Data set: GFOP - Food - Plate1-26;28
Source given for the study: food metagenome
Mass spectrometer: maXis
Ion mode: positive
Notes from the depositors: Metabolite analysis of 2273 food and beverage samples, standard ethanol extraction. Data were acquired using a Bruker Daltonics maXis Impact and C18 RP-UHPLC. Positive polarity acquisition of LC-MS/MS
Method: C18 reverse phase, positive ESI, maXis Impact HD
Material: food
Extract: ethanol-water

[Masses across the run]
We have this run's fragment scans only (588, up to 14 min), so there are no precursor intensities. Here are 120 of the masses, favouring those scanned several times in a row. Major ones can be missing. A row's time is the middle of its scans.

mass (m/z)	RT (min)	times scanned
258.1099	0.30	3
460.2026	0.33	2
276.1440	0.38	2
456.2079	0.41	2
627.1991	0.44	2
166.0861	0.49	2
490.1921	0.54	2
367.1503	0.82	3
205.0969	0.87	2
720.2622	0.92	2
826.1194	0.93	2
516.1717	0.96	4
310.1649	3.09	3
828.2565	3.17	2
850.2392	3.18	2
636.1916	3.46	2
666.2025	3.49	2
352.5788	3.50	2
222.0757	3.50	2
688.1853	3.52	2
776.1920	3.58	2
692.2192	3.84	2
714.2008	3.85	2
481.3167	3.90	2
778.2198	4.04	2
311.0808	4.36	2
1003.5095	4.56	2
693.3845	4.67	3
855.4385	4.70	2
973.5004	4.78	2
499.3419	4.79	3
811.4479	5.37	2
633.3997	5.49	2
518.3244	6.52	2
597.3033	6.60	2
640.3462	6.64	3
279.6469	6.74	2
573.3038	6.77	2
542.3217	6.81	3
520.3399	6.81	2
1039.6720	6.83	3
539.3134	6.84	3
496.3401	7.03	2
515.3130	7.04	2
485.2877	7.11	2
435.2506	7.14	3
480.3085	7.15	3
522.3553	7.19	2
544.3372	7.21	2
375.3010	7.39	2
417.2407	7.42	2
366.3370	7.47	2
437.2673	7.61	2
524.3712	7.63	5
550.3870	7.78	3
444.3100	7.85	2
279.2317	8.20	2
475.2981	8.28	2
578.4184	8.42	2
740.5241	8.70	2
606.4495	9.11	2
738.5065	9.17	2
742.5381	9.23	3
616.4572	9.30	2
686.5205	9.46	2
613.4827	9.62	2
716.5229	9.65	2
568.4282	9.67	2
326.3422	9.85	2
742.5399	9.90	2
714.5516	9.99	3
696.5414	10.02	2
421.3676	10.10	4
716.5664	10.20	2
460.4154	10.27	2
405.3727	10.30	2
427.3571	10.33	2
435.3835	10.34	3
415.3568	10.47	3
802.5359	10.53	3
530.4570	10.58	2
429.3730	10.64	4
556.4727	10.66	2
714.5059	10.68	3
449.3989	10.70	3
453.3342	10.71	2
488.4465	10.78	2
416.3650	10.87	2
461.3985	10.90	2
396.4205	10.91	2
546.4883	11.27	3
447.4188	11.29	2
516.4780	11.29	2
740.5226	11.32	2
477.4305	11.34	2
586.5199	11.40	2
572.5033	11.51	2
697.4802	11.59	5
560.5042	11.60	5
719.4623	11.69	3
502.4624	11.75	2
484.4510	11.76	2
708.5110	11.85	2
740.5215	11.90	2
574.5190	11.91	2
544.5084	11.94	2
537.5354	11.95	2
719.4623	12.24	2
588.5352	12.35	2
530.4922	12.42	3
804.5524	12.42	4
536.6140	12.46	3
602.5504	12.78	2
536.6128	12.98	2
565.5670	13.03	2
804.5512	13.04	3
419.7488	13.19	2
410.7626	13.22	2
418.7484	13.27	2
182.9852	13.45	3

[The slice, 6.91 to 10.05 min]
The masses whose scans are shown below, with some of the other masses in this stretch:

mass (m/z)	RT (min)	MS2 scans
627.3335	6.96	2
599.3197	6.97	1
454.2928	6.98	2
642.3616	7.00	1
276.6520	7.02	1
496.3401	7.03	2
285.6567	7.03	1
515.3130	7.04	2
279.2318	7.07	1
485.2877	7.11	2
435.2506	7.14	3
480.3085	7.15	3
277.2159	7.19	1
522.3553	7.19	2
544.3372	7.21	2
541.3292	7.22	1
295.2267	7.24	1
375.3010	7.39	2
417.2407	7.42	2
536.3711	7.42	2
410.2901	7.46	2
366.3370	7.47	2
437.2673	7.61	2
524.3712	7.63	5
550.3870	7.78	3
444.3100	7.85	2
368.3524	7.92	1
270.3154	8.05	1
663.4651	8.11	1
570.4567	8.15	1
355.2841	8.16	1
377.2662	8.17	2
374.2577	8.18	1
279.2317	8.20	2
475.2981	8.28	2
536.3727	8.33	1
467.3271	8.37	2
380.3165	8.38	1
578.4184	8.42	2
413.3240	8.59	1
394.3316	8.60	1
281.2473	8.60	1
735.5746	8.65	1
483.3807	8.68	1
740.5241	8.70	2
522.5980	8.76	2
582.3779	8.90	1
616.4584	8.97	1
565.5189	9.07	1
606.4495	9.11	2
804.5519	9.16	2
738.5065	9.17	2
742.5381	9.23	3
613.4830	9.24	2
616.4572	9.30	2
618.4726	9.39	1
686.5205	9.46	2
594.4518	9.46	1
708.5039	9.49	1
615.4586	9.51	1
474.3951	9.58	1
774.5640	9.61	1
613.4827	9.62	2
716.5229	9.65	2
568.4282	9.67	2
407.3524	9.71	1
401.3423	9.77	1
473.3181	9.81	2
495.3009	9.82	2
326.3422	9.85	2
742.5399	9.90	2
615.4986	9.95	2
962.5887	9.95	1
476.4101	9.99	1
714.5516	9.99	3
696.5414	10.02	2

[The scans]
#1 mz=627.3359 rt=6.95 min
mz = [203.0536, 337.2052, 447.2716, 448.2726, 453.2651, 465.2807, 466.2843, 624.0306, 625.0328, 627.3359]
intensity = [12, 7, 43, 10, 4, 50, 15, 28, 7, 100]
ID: Likely formula C30H52O12 ([M+Na]+, ion C30H52NaO12+). Confidence 0.81.
Peaks: m/z 447.2716 C24H40NaO6+ loss of C6H12O6 | m/z 465.2807 C24H42NaO7+ loss of C6H10O5 | m/z 627.3359 precursor
Ranked candidates for C30H52O12 [M+Na]+: CCCCCC=CCC=CCCCCCCCC(=O)OCC1(OC2OC(CO)C(O)C(O)C2O)OC(CO)C(O)C1O 17% | CCCCCC=CCC=CCCCCCCCC(=O)OC1C(O)C(CO)OC1(CO)OC1OC(CO)C(O)C(O)C1O 9% | CCCCCC=CCC=CCCCCCCCC(=O)OCC1OC(OC2(CO)OC(CO)C(O)C2O)C(O)C(O)C1O 9% | CCCCCC=CCC=CCCCCCCCC(=O)C1(O)C(O)C(CO)OC(OC2(CO)OC(CO)C(O)C2O)C1O 4% | something else 61%

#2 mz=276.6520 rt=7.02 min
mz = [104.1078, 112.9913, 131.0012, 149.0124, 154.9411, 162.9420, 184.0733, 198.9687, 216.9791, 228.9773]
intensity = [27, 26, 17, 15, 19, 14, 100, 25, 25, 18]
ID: No confident match or formula.

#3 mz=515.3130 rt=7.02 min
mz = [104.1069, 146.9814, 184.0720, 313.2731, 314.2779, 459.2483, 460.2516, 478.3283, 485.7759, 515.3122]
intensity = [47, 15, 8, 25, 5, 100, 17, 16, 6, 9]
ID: Neutral losses: C4H8 to 459.2483. Low-mass fragments fit 104.1069 C5H14NO+. Possible markers: 104.1069 (choline).

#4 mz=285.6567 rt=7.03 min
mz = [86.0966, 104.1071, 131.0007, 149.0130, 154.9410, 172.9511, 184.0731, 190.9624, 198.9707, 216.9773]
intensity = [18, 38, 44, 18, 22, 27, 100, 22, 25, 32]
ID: Unassigned.

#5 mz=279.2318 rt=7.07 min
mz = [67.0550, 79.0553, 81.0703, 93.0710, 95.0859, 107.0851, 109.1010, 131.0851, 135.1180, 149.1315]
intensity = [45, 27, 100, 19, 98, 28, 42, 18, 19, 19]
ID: Composition C18H31O2+; not identified further. Confidence 0.98. Likely class: Fatty Acyls. A better scan would help confirm this.
Peaks: m/z 67.0550 C5H7+ | m/z 81.0703 C6H9+ loss of C12H22O2 | m/z 95.0859 C7H11+ loss of C11H20O2 | m/z 107.0851 C8H11+ loss of C10H20O2 | m/z 109.1010 C8H13+ loss of C10H18O2 | m/z 131.0851 C10H11+ | m/z 149.1315 C11H17+ loss of C7H14O2

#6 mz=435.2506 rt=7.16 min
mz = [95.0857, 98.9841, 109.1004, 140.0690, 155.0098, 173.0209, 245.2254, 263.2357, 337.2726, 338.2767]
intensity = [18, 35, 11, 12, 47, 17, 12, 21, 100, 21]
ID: Tentatively the lipid LPA 18:2 (C21H39O7P, [M+H]+). Confidence 0.57.
Peaks: m/z 95.0857 C7H11+ | m/z 98.9841 H4O4P+ | m/z 109.1004 C8H13+ | m/z 155.0098 C3H8O5P+ | m/z 173.0209 C3H10O6P+ | m/z 245.2254 C18H29+ | m/z 263.2357 C18H31O+ loss of C3H9O6P | m/z 337.2726 C21H37O3+ loss of H3PO4

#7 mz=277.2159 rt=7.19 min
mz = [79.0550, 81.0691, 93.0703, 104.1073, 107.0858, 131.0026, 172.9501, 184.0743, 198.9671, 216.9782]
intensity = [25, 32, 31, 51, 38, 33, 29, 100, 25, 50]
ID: Low-mass fragments fit 107.0858 C8H11+, 93.0703 C7H9+, 81.0691 C6H9+.

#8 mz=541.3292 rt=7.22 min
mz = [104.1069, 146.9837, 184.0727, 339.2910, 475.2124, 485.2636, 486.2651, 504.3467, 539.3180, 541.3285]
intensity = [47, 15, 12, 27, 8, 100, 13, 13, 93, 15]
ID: Ion formula probably C29H50O7P+. Another ion of the same compound would help confirm this.

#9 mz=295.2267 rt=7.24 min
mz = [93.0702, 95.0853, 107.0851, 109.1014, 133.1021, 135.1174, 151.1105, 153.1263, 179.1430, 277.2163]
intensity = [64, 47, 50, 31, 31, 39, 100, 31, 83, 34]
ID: Composition C18H31O3+; not identified further. Confidence 1.00.
Peaks: m/z 93.0702 C7H9+ | m/z 95.0853 C7H11+ | m/z 107.0851 C8H11+ loss of C10H20O3 | m/z 109.1014 C8H13+ loss of C10H18O3 | m/z 135.1174 C10H15+ loss of C8H16O3 | m/z 153.1263 C10H17O+ loss of C8H14O2 | m/z 179.1430 C12H19O+ loss of C6H12O2 | m/z 277.2163 C18H29O2+ loss of H2O

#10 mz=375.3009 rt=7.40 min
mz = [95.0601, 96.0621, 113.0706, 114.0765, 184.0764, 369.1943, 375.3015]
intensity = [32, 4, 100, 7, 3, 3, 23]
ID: Candidate ion formulas, none certain: C23H39N2O2+ 0.67. The first would be C23H38N2O2 as [M+H]+. If C23H39N2O2+: assigned ions: 113.0706 C5H9N2O+, 95.0601 C5H7N2+.

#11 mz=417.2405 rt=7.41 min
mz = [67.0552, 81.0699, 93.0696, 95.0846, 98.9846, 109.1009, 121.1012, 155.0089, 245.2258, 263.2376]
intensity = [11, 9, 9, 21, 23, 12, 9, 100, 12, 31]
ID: Ion formula probably C21H38O6P+.

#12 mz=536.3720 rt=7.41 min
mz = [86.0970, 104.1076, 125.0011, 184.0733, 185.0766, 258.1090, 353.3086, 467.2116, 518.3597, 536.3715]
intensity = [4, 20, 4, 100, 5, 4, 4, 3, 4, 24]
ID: Fragments are those of a lysophosphatidylcholine. Mass fits LPC 19:1, C27H54NO7P, as [M+H]+. Double-bond position and branching are not determined.
Peaks: m/z 86.0970 C5H12N+ | m/z 104.1076 C5H14NO+ | m/z 184.0733 C5H15NO4P+ | m/z 518.3597 C27H53NO6P+ loss of H2O | m/z 536.3715 precursor

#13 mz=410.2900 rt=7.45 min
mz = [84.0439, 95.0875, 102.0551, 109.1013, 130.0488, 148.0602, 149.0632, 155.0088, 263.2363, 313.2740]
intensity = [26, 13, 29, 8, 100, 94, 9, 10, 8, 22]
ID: Likely formula C23H39NO5 ([M+H]+, ion C23H40NO5+). Confidence 0.96.
Peaks: m/z 84.0439 C4H6NO+ | m/z 102.0551 C4H8NO2+ | m/z 109.1013 C8H13+ | m/z 130.0488 C5H8NO3+ | m/z 148.0602 C5H10NO4+ | m/z 263.2363 C18H31O+ loss of C5H9NO4 | m/z 313.2740 C19H37O3+ loss of C4H3NO2

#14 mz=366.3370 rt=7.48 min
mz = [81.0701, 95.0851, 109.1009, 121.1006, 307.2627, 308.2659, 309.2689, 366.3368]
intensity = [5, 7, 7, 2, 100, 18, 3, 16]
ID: Likely formula C23H44NO2 ([M]+, ion C23H44NO2+). Confidence 0.91.
Peaks: m/z 81.0701 C6H9+ | m/z 95.0851 C7H11+ | m/z 109.1009 C8H13+ | m/z 307.2627 C20H35O2+ loss of C3H9N | m/z 366.3368 precursor

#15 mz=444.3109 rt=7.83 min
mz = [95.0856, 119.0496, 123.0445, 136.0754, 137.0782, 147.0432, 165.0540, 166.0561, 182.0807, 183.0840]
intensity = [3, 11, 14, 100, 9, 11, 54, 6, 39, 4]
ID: Lipid FA 18:2 amide of tyrosine (C27H41NO4, [M+H]+), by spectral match.
Peaks: m/z 95.0856 C7H11+ | m/z 119.0496 C8H7O+ | m/z 123.0445 C7H7O2+ | m/z 136.0754 C8H10NO+ | m/z 147.0432 C9H7O2+ | m/z 165.0540 C9H9O3+ | m/z 182.0807 C9H12NO3+

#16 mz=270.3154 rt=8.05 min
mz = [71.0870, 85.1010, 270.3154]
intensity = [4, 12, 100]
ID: Composition C18H40N+; not identified further. Confidence 1.00. Likely class: Organonitrogen compounds.
Peaks: m/z 85.1010 C6H13+ loss of C12H27N | m/z 270.3154 precursor

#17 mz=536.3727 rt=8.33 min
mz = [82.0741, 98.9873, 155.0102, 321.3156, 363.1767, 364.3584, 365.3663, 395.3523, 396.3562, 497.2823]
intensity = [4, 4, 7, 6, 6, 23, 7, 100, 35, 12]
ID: Lipid: LPE 22:1 (C27H54NO7P, [M+H]+). Double-bond position and branching are not determined.
Peaks: m/z 155.0102 C3H8O5P+ | m/z 321.3156 C22H41O+ | m/z 364.3584 C24H46NO+ loss of C3H9O6P | m/z 395.3523 C25H47O3+ loss of C2H8NO4P

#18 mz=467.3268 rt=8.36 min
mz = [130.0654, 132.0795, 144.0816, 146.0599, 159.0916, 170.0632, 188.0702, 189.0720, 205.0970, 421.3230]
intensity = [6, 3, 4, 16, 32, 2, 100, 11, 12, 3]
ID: Lipid FA 18:2 amide of tryptophan (C29H42N2O3, [M+H]+), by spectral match. The chain is known only by its carbons and double bonds.
Peaks: m/z 130.0654 C9H8N+ | m/z 144.0816 C10H10N+ | m/z 146.0599 C9H8NO+ | m/z 159.0916 C10H11N2+ | m/z 188.0702 C11H10NO2+ | m/z 205.0970 C11H13N2O2+

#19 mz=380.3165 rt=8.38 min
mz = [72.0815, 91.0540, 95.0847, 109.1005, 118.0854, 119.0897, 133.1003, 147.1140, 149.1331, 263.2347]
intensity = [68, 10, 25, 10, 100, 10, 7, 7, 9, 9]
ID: Likely formula C23H41NO3 ([M+H]+, ion C23H42NO3+). Confidence 0.93.
Peaks: m/z 72.0815 C4H10N+ | m/z 91.0540 C7H7+ | m/z 95.0847 C7H11+ | m/z 109.1005 C8H13+ | m/z 118.0854 C5H12NO2+ | m/z 133.1003 C10H13+ | m/z 149.1331 C11H17+

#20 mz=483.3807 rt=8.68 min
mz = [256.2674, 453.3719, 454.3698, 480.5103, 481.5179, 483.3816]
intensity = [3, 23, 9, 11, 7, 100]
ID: Likely formula C30H52O3 ([M+Na]+, ion C30H52NaO3+).

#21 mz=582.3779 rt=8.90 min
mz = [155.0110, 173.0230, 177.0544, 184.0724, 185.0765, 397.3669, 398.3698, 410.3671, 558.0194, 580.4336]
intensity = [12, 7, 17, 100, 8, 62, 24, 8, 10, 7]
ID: Tentatively the lipid LPS 22:0 (C28H56NO9P, [M+H]+). Confidence 0.68.
Peaks: m/z 155.0110 C3H8O5P+ | m/z 177.0544 C10H9O3+ | m/z 184.0724 C5H15NO4P+ | m/z 397.3669 C25H49O3+ loss of C3H8NO6P

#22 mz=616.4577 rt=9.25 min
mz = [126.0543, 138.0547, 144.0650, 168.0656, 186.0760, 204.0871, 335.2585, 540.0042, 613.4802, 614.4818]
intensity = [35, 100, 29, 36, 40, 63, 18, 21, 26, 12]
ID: Likely formula C37H61NO6 ([M+H]+, ion C37H62NO6+). Confidence 0.76.
Peaks: m/z 126.0543 C6H8NO2+ | m/z 138.0547 C7H8NO2+ | m/z 144.0650 C6H10NO3+ | m/z 168.0656 C8H10NO3+ | m/z 186.0760 C8H12NO4+ | m/z 204.0871 C8H14NO5+ | m/z 335.2585 C21H35O3+

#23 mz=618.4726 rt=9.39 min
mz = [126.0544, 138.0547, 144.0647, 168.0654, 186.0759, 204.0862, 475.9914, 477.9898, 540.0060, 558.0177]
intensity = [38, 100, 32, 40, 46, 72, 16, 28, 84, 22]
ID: Likely formula C37H63NO6 ([M+H]+, ion C37H64NO6+). Confidence 0.87.
Peaks: m/z 126.0544 C6H8NO2+ | m/z 138.0547 C7H8NO2+ | m/z 144.0647 C6H10NO3+ | m/z 168.0654 C8H10NO3+ | m/z 186.0759 C8H12NO4+ | m/z 204.0862 C8H14NO5+

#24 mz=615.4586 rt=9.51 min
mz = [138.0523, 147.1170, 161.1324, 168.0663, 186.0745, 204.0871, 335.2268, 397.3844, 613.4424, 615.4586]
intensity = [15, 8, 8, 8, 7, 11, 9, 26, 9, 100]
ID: Low-mass fragments fit 161.1324 C12H17+, 147.1170 C11H15+.

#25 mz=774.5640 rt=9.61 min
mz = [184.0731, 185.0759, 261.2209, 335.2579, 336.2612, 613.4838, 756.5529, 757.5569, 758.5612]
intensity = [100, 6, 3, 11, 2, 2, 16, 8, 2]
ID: Likely formula C42H80NO9P ([M+H]+, ion C42H81NO9P+). Confidence 0.77.
Peaks: m/z 184.0731 C5H15NO4P+ | m/z 335.2579 C21H35O3+ | m/z 756.5529 C42H79NO8P+ loss of H2O

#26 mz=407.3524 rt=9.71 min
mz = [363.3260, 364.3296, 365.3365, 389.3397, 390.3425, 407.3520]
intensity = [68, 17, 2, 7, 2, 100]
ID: Candidate ion formulas, none certain: C26H47O3+ 0.92. The first would be C26H46O3 as [M+H]+. If C26H47O3+: assigned product ions: 389.3397 C26H45O2+, 363.3260 C24H43O2+.

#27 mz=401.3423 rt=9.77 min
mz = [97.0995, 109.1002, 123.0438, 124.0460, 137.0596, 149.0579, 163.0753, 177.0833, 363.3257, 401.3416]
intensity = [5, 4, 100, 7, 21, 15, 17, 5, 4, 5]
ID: Ion formula probably C27H45O2+. Confidence 0.89.
Peaks: m/z 109.1002 C8H13+ | m/z 123.0438 C7H7O2+ | m/z 137.0596 C8H9O2+ | m/z 163.0753 C10H11O2+ | m/z 401.3416 precursor

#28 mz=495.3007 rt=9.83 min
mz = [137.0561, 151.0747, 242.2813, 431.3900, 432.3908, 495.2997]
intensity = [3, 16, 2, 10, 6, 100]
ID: Composition C29H45NaO3P+; not identified further. Another ion of the same compound would help confirm this.

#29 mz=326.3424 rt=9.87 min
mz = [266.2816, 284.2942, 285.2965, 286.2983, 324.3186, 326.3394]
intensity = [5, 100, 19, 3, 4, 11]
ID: Likely formula C21H43NO ([M+H]+, ion C21H44NO+). A better scan would help confirm this. Confidence 0.84.
Peaks: m/z 284.2942 C18H38NO+ loss of C3H6 | m/z 326.3394 precursor

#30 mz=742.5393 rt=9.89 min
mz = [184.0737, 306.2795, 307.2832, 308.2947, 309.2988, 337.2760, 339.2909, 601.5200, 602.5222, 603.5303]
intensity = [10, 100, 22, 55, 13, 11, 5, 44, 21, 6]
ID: Ion formula probably C41H77NO8P+. Confidence 0.68. Likely class: Glycerophospholipids.
Peaks: m/z 184.0737 C5H15NO4P+ | m/z 306.2795 C20H36NO+ | m/z 308.2947 C20H38NO+ | m/z 337.2760 C24H35N+• | m/z 601.5200 C39H69O4+ loss of C2H8NO4P

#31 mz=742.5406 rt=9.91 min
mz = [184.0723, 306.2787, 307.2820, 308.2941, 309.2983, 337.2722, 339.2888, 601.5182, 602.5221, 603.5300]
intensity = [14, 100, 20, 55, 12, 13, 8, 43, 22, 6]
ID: Ion formula probably C41H77NO8P+. Confidence 0.68.
Peaks: m/z 184.0723 C5H15NO4P+ | m/z 306.2787 C20H36NO+ | m/z 308.2941 C20H38NO+ | m/z 337.2722 C21H37O3+ | m/z 339.2888 C21H39O3+ | m/z 601.5182 C39H69O4+ loss of C2H8NO4P

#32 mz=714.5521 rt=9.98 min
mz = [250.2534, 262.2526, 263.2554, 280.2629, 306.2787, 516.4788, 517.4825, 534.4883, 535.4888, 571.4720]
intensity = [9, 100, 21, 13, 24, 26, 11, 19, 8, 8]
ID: Tentatively the lipid HexCer 34:2;O3 (C40H75NO9, [M+H]+). Confidence 0.52.
Peaks: m/z 250.2534 C17H32N+ | m/z 262.2526 C18H32N+ | m/z 280.2629 C18H34NO+ | m/z 306.2787 C20H36NO+ | m/z 516.4788 C34H62NO2+ loss of C6H14O7 | m/z 534.4883 C34H64NO3+ loss of C6H12O6 | m/z 571.4720 C37H63O4+

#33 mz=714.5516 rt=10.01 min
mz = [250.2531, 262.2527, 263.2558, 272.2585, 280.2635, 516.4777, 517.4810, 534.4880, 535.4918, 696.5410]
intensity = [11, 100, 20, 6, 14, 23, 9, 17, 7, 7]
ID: Tentatively the lipid HexCer 34:2;O3 (C40H75NO9, [M+H]+). Confidence 0.53.
Peaks: m/z 250.2531 C17H32N+ | m/z 262.2527 C18H32N+ | m/z 272.2585 C16H34NO2+ | m/z 280.2635 C18H34NO+ | m/z 516.4777 C34H62NO2+ loss of C6H14O7 | m/z 534.4880 C34H64NO3+ loss of C6H12O6 | m/z 696.5410 C40H74NO8+ loss of H2O

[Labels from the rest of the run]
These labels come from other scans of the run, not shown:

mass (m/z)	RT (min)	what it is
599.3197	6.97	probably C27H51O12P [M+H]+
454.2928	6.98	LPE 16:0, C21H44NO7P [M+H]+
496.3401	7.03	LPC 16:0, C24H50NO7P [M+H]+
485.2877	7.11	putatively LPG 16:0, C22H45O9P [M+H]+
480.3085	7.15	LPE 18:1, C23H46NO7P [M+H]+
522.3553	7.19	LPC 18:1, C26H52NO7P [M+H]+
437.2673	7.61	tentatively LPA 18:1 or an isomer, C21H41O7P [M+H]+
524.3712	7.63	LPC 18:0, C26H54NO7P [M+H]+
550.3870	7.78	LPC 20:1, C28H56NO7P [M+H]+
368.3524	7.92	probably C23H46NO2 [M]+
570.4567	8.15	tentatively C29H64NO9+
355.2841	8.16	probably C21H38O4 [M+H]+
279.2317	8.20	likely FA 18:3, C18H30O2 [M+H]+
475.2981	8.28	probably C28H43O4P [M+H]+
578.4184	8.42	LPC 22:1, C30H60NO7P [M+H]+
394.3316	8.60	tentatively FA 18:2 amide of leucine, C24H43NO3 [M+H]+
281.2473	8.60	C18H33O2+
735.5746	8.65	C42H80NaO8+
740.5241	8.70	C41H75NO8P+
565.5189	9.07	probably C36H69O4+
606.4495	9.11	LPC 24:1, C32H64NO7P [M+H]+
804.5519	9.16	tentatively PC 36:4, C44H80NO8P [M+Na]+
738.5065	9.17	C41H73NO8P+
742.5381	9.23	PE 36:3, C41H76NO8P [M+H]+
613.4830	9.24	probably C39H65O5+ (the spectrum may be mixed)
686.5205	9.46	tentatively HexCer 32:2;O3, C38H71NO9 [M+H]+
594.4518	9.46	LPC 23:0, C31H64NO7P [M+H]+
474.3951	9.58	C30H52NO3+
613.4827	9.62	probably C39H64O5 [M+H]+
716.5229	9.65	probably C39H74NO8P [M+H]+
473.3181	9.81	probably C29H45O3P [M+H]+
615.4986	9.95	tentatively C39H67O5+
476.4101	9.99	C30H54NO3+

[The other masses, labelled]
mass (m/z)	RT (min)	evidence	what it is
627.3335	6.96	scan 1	probably C30H52O12 [M+Na]+
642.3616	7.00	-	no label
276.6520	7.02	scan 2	no label
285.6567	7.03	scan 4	no label
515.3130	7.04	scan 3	no label
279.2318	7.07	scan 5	probably C18H31O2+
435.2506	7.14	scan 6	tentatively LPA 18:2, C21H39O7P [M+H]+
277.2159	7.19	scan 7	no label
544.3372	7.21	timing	probably [M+Na]+ of the molecule that gives 522.3553 (LPC 18:1)
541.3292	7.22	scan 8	tentatively C29H50O7P+
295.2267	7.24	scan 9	C18H31O3+
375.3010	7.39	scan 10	no label
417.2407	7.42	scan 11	tentatively C21H38O6P+
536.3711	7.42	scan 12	LPC 19:1, C27H54NO7P [M+H]+
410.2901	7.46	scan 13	probably C23H39NO5 [M+H]+
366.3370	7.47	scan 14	probably C23H44NO2 [M]+
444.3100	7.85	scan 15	putatively FA 18:2 amide of tyrosine, C27H41NO4 [M+H]+
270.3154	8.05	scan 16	C18H40N+
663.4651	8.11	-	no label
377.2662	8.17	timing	probably [M+Na]+ of the molecule that gives 355.2841 (C21H38O4)
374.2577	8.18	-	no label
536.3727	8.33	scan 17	LPE 22:1, C27H54NO7P [M+H]+
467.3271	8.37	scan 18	putatively FA 18:2 amide of tryptophan, C29H42N2O3 [M+H]+
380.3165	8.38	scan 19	probably C23H41NO3 [M+H]+
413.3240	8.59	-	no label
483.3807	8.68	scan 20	probably C30H52O3 [M+Na]+
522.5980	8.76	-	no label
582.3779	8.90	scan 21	tentatively LPS 22:0, C28H56NO9P [M+H]+
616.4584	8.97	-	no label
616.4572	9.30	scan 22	probably C37H61NO6 [M+H]+
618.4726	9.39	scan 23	probably C37H63NO6 [M+H]+
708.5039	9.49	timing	probably [M+Na]+ of the molecule that gives 686.5205 (tentatively HexCer 32:2;O3)
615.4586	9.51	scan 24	no label
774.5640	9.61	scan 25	probably C42H80NO9P [M+H]+
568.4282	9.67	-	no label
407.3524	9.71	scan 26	no label
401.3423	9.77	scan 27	tentatively C27H45O2+
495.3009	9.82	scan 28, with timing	probably [M+Na]+ of the molecule that gives 473.3181 (C29H45O3P)
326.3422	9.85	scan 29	probably C21H43NO [M+H]+
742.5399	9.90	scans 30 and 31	tentatively C41H77NO8P+
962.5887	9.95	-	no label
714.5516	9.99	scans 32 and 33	tentatively HexCer 34:2;O3, C40H75NO9 [M+H]+
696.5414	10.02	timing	probably [M+H-H2O]+ of the molecule that gives 714.5516 (tentatively HexCer 34:2;O3)

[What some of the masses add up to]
- At 7.19 min, 2 masses probably come from one molecule, LPC 18:1 (C26H52NO7P): 522.3553 [M+H]+ and 544.3372 [M+Na]+.
- At 8.16 min, 2 masses probably come from one molecule, C21H38O4: 355.2841 [M+H]+ and 377.2662 [M+Na]+.
- At 9.46 min, 2 masses probably come from one molecule, tentatively HexCer 32:2;O3 (C38H71NO9): 686.5205 [M+H]+ and 708.5039 [M+Na]+.
- At 9.81 min, 2 masses probably come from one molecule, C29H45O3P: 473.3181 [M+H]+ and 495.3009 [M+Na]+.
- At 9.99 min, 2 masses probably come from one molecule, tentatively HexCer 34:2;O3 (C40H75NO9): 714.5516 [M+H]+ and 696.5414 [M+H-H2O]+.